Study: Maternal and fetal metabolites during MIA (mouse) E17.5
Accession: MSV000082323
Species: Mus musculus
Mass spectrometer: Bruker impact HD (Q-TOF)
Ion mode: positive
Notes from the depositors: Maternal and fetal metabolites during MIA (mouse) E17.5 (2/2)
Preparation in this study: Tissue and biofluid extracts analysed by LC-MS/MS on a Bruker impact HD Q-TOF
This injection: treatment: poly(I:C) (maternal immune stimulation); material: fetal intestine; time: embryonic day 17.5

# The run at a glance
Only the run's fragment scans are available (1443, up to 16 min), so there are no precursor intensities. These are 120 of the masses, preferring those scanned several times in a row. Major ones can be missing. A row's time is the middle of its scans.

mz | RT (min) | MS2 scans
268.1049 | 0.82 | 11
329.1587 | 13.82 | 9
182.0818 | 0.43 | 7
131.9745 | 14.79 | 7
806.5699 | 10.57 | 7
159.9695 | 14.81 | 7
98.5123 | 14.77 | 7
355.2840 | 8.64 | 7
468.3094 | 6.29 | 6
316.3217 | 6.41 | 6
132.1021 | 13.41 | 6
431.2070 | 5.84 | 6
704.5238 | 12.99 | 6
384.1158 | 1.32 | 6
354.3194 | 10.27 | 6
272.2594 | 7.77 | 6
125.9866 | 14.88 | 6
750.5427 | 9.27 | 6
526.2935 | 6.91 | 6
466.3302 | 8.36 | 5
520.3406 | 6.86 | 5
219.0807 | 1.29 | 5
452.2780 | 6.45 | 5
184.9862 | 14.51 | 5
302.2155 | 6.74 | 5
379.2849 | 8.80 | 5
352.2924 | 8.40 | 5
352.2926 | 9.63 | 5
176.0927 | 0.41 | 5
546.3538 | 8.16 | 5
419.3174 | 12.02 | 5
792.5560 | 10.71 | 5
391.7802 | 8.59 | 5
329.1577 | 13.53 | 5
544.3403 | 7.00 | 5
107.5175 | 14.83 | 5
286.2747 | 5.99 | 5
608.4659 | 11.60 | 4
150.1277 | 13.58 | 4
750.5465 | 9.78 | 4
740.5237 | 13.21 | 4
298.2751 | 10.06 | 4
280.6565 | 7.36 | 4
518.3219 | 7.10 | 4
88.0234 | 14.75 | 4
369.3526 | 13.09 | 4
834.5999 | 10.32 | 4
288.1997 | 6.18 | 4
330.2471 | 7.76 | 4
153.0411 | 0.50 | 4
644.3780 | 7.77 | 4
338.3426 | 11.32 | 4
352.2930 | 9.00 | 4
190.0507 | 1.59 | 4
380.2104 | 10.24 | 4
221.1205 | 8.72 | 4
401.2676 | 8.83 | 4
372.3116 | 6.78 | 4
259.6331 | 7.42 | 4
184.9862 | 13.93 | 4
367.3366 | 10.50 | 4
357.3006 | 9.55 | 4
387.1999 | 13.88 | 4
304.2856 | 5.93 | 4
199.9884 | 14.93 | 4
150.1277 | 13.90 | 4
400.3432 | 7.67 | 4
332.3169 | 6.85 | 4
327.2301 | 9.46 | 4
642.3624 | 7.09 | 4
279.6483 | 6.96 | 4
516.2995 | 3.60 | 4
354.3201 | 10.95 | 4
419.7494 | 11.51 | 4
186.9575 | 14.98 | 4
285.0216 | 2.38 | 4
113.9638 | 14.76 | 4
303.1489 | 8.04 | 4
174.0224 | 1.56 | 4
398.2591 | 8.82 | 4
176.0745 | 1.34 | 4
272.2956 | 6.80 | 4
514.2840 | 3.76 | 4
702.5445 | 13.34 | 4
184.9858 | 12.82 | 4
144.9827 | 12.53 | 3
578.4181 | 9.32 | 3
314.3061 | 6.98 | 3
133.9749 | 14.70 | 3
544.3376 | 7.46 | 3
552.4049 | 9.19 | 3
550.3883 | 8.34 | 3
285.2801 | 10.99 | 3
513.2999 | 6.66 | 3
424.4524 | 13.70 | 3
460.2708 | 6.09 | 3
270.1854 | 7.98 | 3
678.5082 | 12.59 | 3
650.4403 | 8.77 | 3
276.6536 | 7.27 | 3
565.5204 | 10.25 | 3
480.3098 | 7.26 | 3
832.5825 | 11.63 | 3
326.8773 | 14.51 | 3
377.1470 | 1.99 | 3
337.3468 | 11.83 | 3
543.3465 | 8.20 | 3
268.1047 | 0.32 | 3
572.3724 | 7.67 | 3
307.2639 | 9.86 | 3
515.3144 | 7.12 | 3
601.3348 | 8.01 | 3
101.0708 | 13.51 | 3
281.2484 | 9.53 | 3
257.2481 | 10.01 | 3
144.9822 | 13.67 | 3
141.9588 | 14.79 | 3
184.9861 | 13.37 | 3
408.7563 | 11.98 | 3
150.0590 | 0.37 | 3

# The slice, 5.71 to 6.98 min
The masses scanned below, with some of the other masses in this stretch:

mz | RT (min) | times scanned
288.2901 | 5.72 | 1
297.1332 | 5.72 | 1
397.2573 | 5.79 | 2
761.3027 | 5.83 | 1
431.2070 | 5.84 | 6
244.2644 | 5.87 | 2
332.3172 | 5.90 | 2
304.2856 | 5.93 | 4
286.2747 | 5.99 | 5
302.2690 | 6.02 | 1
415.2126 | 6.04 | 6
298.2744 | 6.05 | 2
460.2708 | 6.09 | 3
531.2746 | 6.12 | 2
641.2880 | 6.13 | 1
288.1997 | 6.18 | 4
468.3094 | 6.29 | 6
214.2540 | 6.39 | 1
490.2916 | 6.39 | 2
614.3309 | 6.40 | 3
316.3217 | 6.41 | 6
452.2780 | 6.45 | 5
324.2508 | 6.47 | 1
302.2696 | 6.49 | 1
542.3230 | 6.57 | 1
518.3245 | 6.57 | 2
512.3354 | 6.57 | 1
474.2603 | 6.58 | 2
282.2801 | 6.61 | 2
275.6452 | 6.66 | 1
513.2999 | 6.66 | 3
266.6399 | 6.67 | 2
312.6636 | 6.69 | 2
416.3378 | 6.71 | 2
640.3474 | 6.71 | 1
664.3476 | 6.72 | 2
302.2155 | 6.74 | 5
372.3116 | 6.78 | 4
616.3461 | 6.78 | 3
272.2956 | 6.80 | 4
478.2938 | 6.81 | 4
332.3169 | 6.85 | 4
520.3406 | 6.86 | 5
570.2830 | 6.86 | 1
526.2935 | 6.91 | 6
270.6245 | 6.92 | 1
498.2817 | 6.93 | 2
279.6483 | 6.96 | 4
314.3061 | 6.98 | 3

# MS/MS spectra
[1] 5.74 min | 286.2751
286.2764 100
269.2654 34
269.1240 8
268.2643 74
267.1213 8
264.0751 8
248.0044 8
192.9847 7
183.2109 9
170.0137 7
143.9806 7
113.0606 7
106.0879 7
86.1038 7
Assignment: C17H36NO2+; most likely C17H35NO2 as [M+H]+. No structure assigned.
Peaks:
- 113.0606 C6H9O2+
- 183.2109 C13H27+
- 268.2643 C17H34NO+
- 286.2764 C17H36NO2+ precursor

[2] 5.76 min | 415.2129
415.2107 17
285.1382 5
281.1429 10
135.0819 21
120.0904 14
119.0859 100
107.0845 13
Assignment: C24H31O6+; most likely C24H30O6 as [M+H]+. No structure assigned.
Peaks:
- 119.0859 C9H11+
- 415.2107 C24H31O6+ precursor
Chance of each structure for C24H30O6 [M+H]+:
- Austinoneol, C=C1C2(C)CC3=C(C)C4(C=CC(=O)OC4(C)C)CCC3(C)C1(C(=O)OC)C(=O)C2O (0.14)
- something else (0.86)

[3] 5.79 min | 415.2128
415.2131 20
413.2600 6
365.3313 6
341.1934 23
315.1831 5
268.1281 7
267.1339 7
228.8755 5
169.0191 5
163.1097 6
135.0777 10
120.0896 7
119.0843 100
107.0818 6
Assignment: C24H31O6+; most likely C24H30O6 as [M+H]+. No structure assigned.

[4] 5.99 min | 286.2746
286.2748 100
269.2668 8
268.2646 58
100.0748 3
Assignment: C17H36NO2+; most likely C17H35NO2 as [M+H]+. No structure assigned. This scan alone may not settle the call.
Peaks:
- 268.2646 C17H34NO+
- 286.2748 C17H36NO2+ precursor
Chance of each structure for C17H35NO2 [M+H]+:
- 3-dehydro-15-methylhexadecasphinganine, CC(C)CCCCCCCCCCCC(=O)C(N)CO (0.09)
- 3-hydroxy-N-methylhexadecanamide, CCCCCCCCCCCCCC(O)CC(=O)NC (0.03)
- something else (0.88)

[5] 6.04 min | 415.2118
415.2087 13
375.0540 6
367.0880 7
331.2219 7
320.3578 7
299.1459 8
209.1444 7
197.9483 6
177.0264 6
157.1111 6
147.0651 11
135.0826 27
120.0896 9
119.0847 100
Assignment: Ion formula C24H31O6+; adduct and structure open.

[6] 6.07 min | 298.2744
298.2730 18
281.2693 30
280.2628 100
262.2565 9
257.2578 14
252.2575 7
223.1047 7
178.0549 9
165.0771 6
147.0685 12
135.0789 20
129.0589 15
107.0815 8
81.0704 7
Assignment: Ion formula C18H36NO2+; adduct and structure open.
Peaks:
- 81.0704 C6H9+
- 280.2628 C18H34NO+
- 298.2730 C18H36NO2+ precursor
Chance of each structure for C18H35NO2 [M+H]+:
- Cassine, CC(=O)CCCCCCCCCCC1CCC(O)C(C)N1 (0.07)
- something else (0.93)

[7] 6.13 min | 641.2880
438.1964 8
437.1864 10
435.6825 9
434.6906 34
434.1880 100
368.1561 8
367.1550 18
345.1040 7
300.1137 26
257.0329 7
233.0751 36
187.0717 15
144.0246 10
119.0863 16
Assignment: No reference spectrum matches. No formula scored well. Small ions: 119.0863 C9H11+.

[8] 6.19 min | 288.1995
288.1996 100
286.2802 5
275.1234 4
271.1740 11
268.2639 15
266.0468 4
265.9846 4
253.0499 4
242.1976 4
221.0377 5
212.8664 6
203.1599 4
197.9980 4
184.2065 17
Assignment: Tentative composition C15H30NO2S+.

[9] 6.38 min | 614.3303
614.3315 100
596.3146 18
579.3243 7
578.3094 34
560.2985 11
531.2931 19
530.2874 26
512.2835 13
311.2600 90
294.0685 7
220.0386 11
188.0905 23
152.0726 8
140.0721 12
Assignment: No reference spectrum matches. No formula scored well. Losses from the precursor: 2 H2O to 578.3094, 3 H2O to 560.2985.

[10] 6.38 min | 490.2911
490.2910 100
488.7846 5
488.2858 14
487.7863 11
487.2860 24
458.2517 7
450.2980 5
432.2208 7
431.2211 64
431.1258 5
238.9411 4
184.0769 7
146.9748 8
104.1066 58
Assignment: Ion formula C22H46NNaO7P+; adduct and structure open. This scan alone may not settle the call.

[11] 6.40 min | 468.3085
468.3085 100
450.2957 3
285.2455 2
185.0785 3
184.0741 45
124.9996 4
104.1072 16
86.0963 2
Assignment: Fragments are those of a lysophosphatidylcholine. Mass fits LPC 14:0, C22H46NO7P, as [M+H]+. Branching and the place of the chain on the backbone are not determined.
Peaks:
- 86.0963 C5H12N+
- 104.1072 C5H14NO+
- 124.9996 C2H6O4P+
- 184.0741 C5H15NO4P+
- 468.3085 C22H47NO7P+ precursor

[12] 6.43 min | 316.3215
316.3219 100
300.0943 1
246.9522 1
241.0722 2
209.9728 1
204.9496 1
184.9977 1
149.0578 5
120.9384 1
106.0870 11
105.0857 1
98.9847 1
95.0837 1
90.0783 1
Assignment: Tentative composition C19H42NO2+.

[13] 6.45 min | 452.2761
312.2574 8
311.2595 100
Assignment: Level 3: LPE 16:1 | C21H42NO7P | [M+H]+. The chain is known only by its carbons and double bonds.
Peaks:
- 311.2595 C19H35O3+

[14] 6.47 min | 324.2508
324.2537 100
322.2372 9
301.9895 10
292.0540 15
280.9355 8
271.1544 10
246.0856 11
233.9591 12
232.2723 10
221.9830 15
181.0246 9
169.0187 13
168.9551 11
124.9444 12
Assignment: Tentative composition C17H35NNaO3+. Another ion of the same compound would help confirm this. Much of the strong signal is not assigned to this ion.

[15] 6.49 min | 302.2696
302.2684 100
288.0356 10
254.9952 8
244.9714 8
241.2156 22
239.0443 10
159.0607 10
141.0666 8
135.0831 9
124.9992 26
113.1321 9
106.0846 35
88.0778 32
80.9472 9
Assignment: Tentative composition C17H36NO3+.

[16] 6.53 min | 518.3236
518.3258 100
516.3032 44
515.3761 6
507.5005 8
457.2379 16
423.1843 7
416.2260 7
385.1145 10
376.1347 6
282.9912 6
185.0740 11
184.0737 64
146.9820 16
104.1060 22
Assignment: A weak lead: LPC 18:3, C26H48NO7P, [M+H]+.

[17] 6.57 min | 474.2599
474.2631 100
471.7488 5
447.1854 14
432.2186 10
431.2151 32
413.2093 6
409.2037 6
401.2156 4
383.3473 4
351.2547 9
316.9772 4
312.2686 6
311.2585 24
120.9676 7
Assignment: Ion formula C21H42NNaO7P+; adduct and structure open.

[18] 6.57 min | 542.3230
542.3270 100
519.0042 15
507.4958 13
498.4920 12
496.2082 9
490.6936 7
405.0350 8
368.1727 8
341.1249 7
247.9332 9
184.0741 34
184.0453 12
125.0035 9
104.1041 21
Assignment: Tentative composition C28H49NO7P+.

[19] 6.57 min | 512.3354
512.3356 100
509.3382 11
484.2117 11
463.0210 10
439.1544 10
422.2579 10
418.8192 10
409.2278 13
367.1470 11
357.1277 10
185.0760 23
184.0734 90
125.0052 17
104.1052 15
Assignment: Tentative composition C24H51NO8P+.

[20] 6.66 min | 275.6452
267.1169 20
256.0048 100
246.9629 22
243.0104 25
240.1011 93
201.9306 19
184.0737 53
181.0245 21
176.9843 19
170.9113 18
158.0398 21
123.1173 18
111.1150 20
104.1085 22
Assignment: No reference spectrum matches. No formula scored well.

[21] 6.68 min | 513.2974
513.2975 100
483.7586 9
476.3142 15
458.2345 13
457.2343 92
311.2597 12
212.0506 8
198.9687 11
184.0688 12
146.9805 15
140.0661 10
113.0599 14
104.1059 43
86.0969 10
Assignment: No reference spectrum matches. No formula scored well. Losses from the precursor: C4H8 to 457.2343. Small ions: 86.0969 C5H12N+.

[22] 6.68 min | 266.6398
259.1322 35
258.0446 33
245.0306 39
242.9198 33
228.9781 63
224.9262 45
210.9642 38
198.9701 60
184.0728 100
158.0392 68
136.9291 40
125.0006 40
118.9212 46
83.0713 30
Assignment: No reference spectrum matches. No formula scored well.

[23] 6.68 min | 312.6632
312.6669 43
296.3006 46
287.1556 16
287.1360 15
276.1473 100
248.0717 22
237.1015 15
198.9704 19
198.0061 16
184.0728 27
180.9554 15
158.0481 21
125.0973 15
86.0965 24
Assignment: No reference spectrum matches. No formula scored well. Small ions: 86.0965 C5H12N+.

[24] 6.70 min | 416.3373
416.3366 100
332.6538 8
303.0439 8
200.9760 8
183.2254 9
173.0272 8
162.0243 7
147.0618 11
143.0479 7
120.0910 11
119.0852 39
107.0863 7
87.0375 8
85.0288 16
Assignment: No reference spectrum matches. Formula candidates: C23H46NO5+, score 0.10. Small ions: 119.0852 C9H11+, 107.0863 C8H11+, 85.0288 C4H5O2+.

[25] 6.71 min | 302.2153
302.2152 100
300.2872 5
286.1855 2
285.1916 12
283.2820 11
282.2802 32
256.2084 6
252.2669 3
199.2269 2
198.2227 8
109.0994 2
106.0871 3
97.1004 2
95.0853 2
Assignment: Tentative composition C16H32NO2S+. This scan alone may not settle the call.

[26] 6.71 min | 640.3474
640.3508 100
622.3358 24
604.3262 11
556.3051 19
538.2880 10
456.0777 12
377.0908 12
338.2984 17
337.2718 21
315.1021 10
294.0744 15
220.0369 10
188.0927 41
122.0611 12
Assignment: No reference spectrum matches. No formula scored well. Losses from the precursor: H2O to 622.3358, 2 H2O to 604.3262. Small ions: 122.0611 C7H8NO+.

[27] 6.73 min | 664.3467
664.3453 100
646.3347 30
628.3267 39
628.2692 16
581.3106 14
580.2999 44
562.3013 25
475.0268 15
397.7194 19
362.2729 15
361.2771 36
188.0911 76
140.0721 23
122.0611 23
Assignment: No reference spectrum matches. No formula scored well. Losses from the precursor: H2O to 646.3347, 2 H2O to 628.3267. Small ions: 122.0611 C7H8NO+.

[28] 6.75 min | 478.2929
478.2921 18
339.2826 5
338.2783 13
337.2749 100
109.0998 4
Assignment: Fragments are those of a lysophosphatidylethanolamine. Mass fits LPE 18:2, C23H44NO7P, as [M+H]+. Double-bond position and branching are not determined.
Peaks:
- 337.2749 C21H37O3+
- 478.2921 C23H45NO7P+ precursor

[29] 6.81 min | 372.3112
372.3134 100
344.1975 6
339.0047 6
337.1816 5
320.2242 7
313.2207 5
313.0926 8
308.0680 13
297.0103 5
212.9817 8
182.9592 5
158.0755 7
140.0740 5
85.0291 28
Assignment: Tentative composition C21H42NO4+.

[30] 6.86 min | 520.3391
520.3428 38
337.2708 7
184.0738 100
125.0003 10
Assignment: Tentative composition C26H51NO7P+. This scan alone may not settle the call.
Peaks:
- 125.0003 C2H6O4P+
- 184.0738 C5H15NO4P+
- 520.3428 C26H51NO7P+ precursor

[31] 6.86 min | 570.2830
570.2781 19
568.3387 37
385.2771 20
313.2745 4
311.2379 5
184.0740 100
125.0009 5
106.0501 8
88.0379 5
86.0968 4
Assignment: C28H45NO9P+; most likely C28H44NO9P as [M+H]+. No structure assigned. Likely class: Glycerophospholipids.
Peaks:
- 86.0968 C5H12N+
- 106.0501 C3H8NO3+
- 125.0009 C2H6O4P+
- 184.0740 C5H15NO4P+
- 311.2379 C22H31O+
- 313.2745 C19H37O3+
- 570.2781 C28H45NO9P+ precursor

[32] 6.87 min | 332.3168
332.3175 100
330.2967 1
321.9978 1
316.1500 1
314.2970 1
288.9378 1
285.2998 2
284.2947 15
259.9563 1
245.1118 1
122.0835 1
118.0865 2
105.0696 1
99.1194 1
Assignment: Tentative composition C19H42NO3+. This scan alone may not settle the call.
Peaks:
- 105.0696 C8H9+
- 118.0865 C5H12NO2+
- 284.2947 C18H38NO+
- 332.3175 C19H42NO3+ precursor

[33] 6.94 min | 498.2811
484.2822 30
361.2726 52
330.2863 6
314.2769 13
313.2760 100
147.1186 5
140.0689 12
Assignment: Ion formula C22H45NO9P+; adduct and structure open.

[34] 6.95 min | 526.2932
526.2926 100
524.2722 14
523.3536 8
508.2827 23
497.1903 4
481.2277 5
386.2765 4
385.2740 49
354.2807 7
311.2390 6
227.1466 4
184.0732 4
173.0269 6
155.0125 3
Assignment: Ion formula C27H45NO7P+; adduct and structure open.
Peaks:
- 184.0732 C5H15NO4P+
- 311.2390 C22H31O+
- 354.2807 C24H36NO+
- 385.2740 C25H37O3+
- 508.2827 C27H43NO6P+
- 526.2926 C27H45NO7P+ precursor

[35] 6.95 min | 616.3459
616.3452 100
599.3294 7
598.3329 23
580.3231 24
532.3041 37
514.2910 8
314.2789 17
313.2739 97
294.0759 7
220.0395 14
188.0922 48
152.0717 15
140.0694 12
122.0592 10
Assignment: C27H55NO12P+; most likely C27H54NO12P as [M+H]+. No structure assigned. Likely class: Glycerophospholipids.
Peaks:
- 152.0717 C8H10NO2+
- 188.0922 C8H14NO4+
- 313.2739 C19H37O3+
- 532.3041 C26H47NO8P+
- 580.3231 C27H51NO10P+
- 616.3452 C27H55NO12P+ precursor
Chance of each structure for C27H54NO12P [M+H]+:
- CCCCCCCCCCCCCCCC(=O)OCC(O)COP(=O)(O)OCCNCC1(O)OCC(O)C(O)C1O (0.41)
- CCCCCCCCCCCCCCCC(=O)OC(CO)COP(=O)(O)OCCNCC1(O)OCC(O)C(O)C1O (0.13)
- something else (0.46)

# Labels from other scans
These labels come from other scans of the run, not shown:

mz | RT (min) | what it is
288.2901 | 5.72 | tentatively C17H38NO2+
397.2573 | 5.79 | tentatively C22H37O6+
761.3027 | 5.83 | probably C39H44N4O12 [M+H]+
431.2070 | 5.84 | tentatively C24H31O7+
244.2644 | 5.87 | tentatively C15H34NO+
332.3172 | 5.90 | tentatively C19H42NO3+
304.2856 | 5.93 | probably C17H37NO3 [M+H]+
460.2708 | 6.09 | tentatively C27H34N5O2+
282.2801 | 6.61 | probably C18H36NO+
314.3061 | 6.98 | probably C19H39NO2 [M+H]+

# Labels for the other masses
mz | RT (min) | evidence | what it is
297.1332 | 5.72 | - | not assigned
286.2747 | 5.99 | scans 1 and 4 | probably C17H35NO2 [M+H]+
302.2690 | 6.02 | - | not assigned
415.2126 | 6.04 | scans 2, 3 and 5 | probably C24H30O6 [M+H]+
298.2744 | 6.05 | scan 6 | C18H36NO2+
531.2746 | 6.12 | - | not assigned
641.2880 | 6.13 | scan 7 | not assigned
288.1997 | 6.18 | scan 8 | tentatively C15H30NO2S+
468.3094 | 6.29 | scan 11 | LPC 14:0, C22H46NO7P [M+H]+
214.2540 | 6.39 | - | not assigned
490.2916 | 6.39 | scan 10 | probably C22H46NNaO7P+
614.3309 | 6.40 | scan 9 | not assigned
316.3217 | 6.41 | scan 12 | tentatively C19H42NO2+
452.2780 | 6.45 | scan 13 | LPE 16:1, C21H42NO7P [M+H]+
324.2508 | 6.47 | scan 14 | tentatively C17H35NNaO3+ (the spectrum may be mixed)
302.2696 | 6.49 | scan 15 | tentatively C17H36NO3+
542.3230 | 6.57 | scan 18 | tentatively C28H49NO7P+
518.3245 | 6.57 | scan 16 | tentatively LPC 18:3, C26H48NO7P [M+H]+
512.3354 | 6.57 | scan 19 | tentatively C24H51NO8P+
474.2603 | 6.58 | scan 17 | probably C21H42NNaO7P+
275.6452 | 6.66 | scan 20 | not assigned
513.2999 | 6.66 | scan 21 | not assigned
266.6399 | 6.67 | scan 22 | not assigned
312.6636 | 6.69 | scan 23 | not assigned
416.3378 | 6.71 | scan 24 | not assigned
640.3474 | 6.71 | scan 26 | not assigned
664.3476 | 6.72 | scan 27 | not assigned
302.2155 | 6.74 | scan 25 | tentatively C16H32NO2S+
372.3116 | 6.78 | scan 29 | tentatively C21H42NO4+
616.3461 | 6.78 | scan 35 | probably C27H54NO12P [M+H]+
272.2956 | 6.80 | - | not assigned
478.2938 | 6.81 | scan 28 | LPE 18:2, C23H44NO7P [M+H]+
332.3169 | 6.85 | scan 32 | tentatively C19H42NO3+
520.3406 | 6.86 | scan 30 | tentatively C26H51NO7P+
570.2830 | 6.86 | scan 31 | probably C28H44NO9P [M+H]+
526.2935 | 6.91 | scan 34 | C27H45NO7P+
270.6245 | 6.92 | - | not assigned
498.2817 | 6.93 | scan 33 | probably C22H45NO9P+
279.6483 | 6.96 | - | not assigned